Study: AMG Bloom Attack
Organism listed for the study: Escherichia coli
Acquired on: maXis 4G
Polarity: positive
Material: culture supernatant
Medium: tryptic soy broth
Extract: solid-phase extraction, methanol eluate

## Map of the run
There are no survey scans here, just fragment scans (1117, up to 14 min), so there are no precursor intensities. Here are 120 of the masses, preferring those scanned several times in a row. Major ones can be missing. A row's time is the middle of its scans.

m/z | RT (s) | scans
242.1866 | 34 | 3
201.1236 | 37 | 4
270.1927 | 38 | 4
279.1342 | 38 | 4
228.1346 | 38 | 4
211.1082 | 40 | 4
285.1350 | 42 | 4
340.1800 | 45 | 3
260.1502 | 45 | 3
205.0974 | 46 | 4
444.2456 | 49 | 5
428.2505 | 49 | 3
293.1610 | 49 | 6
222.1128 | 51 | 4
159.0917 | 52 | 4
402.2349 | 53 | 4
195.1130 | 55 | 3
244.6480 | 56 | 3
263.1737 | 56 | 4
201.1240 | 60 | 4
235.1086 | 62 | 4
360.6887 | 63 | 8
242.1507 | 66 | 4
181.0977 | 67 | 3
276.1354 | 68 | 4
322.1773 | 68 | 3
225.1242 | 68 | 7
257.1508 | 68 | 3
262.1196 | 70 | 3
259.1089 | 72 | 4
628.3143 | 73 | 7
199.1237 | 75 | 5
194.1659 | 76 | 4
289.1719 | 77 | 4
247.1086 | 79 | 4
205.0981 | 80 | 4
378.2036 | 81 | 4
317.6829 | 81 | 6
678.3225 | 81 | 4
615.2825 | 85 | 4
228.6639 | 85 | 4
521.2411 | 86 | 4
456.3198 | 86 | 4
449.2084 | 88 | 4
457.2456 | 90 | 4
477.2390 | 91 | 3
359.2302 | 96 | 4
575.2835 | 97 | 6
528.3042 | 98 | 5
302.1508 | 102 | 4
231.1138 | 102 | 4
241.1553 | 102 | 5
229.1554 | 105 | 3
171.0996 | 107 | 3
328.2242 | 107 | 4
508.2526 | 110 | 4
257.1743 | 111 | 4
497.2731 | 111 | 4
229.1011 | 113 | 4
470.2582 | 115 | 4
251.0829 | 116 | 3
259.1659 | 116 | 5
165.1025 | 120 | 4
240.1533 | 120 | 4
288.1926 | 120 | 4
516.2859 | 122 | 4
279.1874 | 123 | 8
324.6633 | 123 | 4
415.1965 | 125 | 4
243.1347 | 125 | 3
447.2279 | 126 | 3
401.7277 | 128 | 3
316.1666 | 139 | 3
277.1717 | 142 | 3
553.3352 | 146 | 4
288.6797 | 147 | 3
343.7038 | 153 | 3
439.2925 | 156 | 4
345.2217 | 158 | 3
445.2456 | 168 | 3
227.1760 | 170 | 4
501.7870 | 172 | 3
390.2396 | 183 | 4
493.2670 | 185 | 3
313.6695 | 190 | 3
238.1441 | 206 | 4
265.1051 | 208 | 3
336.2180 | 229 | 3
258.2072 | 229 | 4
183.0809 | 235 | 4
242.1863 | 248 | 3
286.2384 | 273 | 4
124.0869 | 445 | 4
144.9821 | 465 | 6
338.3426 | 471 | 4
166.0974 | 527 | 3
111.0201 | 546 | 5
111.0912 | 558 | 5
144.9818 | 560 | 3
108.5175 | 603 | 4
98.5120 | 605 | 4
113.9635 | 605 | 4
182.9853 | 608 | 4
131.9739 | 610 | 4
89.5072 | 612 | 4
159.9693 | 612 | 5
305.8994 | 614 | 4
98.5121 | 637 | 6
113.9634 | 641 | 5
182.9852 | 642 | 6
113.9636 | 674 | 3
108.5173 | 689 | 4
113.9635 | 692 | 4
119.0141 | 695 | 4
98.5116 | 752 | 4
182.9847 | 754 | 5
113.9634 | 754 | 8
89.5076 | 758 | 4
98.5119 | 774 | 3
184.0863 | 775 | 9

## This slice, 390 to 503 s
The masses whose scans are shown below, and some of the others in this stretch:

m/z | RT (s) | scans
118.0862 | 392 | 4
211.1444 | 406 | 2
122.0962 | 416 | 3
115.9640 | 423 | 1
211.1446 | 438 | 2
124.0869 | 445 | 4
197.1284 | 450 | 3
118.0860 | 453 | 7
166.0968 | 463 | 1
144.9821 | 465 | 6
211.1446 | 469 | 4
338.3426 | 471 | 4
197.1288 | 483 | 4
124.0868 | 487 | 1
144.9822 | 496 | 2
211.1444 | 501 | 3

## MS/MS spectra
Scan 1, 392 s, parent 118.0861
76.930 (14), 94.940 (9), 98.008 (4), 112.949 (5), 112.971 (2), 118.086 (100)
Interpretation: Composition C5H12NO2+; not identified further. This scan alone may not settle the call.

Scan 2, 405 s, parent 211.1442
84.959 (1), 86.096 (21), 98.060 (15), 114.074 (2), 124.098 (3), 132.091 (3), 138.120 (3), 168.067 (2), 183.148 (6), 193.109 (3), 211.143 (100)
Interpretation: Likely formula C11H18N2O2 ([M+H]+, ion C11H19N2O2+). Likely class: Carboxylic acids and derivatives.
Structure candidates for C11H18N2O2 [M+H]+, most likely first:
  Cyclo(proline-leucine), CC(C)CC1NC(=O)C2CCCN2C1=O, p=25%
  other, p=75%
Annotated peaks:
  86.096 = C5H12N+ loss of C6H7NO2
  98.060 = C5H8NO+ loss of C6H11NO
  183.148 = C10H19N2O+ loss of CO
  211.143 = C11H19N2O2+ precursor

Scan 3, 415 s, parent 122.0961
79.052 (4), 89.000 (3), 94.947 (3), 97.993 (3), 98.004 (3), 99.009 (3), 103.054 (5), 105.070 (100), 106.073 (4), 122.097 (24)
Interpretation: Composition C8H12N+; not identified further. This scan alone may not settle the call.
Annotated peaks:
  105.070 = C8H9+ loss of NH3
  122.097 = C8H12N+ precursor

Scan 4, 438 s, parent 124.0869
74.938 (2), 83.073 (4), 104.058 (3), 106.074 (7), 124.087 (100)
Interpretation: Composition C6H10N3+; not identified further. This scan alone may not settle the call.

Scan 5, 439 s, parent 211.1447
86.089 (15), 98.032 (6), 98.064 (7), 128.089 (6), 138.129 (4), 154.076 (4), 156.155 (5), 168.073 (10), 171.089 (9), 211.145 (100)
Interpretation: Composition C11H19N2O2+; not identified further. This scan alone may not settle the call.

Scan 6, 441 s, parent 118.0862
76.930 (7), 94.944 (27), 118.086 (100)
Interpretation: Tentative composition C5H12NO2+.

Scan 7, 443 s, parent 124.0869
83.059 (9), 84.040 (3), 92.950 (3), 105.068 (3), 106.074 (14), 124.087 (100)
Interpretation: Tentative composition C6H10N3+.

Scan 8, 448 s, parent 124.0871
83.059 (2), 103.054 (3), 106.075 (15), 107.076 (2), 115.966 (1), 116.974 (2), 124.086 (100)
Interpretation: Composition C6H10N3+; not identified further. This scan alone may not settle the call.

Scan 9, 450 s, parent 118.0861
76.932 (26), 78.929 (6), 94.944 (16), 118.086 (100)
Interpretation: Composition C5H12NO2+; not identified further. This scan alone may not settle the call.

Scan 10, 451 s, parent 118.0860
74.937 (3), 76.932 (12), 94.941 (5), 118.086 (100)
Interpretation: Tentative composition C5H12NO2+.

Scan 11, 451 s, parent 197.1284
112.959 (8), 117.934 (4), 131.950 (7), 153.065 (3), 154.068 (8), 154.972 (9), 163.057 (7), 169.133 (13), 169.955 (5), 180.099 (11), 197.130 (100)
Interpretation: Likely formula C10H16N2O2 ([M+H]+, ion C10H17N2O2+).

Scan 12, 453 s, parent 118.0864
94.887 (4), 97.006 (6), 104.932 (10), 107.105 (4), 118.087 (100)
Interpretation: Tentative composition C5H12NO2+.

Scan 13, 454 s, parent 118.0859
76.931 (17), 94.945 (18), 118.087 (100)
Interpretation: Composition C5H12NO2+; not identified further. This scan alone may not settle the call.

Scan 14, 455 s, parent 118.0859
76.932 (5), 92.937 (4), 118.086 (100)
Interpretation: Composition C5H12NO2+; not identified further. This scan alone may not settle the call.

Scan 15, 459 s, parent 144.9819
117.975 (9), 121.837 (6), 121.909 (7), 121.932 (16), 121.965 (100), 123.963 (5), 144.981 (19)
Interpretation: Likely inorganic or metal-containing ion.

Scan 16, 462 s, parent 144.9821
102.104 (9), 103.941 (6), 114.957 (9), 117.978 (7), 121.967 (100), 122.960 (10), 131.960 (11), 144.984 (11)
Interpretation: Likely inorganic or metal-containing ion.

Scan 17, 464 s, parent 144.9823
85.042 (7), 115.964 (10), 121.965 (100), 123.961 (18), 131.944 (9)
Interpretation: Tentative composition C5H2N2NaS+. This scan alone may not settle the call. Some main peaks are unassigned, so the spectrum may be mixed.

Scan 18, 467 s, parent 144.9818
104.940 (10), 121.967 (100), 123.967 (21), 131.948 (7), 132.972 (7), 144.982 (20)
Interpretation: Tentative composition C2H7ClO3P+. Some main peaks are unassigned, so the spectrum may be mixed.

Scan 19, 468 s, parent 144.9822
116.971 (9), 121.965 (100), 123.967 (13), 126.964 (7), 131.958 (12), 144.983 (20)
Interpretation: Likely inorganic or metal-containing ion.

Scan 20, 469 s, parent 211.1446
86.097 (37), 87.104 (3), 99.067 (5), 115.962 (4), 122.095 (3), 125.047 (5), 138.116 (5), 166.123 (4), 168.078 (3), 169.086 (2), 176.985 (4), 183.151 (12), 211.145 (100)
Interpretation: Likely formula C11H18N2O2 ([M+H]+, ion C11H19N2O2+).
Annotated peaks:
  86.097 = C5H12N+ loss of C6H7NO2
  122.095 = C8H12N+ loss of C3H7NO2
  166.123 = C10H16NO+ loss of CH3NO
  211.145 = C11H19N2O2+ precursor

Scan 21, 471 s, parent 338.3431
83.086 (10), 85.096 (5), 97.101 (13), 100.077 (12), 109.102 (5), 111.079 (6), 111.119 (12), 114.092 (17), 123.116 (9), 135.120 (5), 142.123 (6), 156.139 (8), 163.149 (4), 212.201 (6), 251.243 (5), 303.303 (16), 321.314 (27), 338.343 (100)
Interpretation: A weak lead: FA 22:1 amide, C22H43NO, [M+H]+.
Annotated peaks:
  83.086 = C6H11+
  97.101 = C7H13+
  100.077 = C5H10NO+
  109.102 = C8H13+
  111.079 = C7H11O+
  114.092 = C6H12NO+
  123.116 = C9H15+
  142.123 = C8H16NO+ loss of C14H28
  156.139 = C9H18NO+ loss of C13H26
  163.149 = C12H19+
  212.201 = C13H26NO+ loss of C9H18
  303.303 = C22H39+ loss of H2O + NH3
  321.314 = C22H41O+ loss of NH3
  338.343 = C22H44NO+ precursor

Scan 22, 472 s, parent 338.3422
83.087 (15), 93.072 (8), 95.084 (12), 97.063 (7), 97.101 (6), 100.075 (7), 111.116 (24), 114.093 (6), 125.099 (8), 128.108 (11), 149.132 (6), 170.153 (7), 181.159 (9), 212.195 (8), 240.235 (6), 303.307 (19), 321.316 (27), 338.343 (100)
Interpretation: Likely the lipid FA 22:1 amide (C22H43NO, [M+H]+).
Annotated peaks:
  95.084 = C7H11+
  97.063 = C6H9O+
  97.101 = C7H13+
  100.075 = C5H10NO+
  111.116 = C8H15+
  128.108 = C7H14NO+
  149.132 = C11H17+
  170.153 = C10H20NO+ loss of C12H24
  181.159 = C12H21O+ loss of C10H23N
  303.307 = C22H39+ loss of H2O + NH3
  321.316 = C22H41O+ loss of NH3
  338.343 = C22H44NO+ precursor

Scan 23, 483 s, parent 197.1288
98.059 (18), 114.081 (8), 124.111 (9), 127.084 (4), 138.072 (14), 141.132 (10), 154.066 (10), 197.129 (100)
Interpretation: Tentative composition C10H17N2O2+.

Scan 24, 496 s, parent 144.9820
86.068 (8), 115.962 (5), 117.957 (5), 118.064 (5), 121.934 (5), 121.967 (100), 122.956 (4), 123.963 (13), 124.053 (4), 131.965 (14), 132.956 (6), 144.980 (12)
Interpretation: Likely inorganic or metal-containing ion.

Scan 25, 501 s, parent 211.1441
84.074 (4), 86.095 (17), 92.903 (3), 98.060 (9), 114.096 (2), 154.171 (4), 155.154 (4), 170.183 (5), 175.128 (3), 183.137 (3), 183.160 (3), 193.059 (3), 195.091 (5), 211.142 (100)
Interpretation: Likely formula C11H18N2O2 ([M+H]+, ion C11H19N2O2+).

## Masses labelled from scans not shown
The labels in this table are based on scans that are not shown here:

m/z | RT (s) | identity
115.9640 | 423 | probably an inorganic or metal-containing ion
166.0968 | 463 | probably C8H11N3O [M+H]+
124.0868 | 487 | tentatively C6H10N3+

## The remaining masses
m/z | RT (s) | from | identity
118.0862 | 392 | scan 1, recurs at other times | probably C5H12NO2+ (perhaps background, or a peak's tail)
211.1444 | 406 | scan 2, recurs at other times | probably C11H18N2O2 [M+H]+ (perhaps background, or a peak's tail)
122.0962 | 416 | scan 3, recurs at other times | probably C8H12N+ (perhaps background, or a peak's tail)
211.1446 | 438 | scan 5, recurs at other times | probably C11H19N2O2+ (perhaps background, or a peak's tail)
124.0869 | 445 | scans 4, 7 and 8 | probably C6H10N3+
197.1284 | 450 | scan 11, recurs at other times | probably C10H16N2O2 [M+H]+ (perhaps background, or a peak's tail)
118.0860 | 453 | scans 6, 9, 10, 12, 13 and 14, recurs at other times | tentatively C5H12NO2+ (perhaps background, or a peak's tail)
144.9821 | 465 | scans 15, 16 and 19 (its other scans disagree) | probably an inorganic or metal-containing ion
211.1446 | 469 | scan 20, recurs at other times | probably C11H18N2O2 [M+H]+ (perhaps background, or a peak's tail)
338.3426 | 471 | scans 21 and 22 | likely FA 22:1 amide, C22H43NO [M+H]+, usually a lab contaminant
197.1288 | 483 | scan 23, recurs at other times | tentatively C10H17N2O2+ (perhaps background, or a peak's tail)
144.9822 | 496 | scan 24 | probably an inorganic or metal-containing ion
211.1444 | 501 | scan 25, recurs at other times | probably C11H18N2O2 [M+H]+ (perhaps background, or a peak's tail)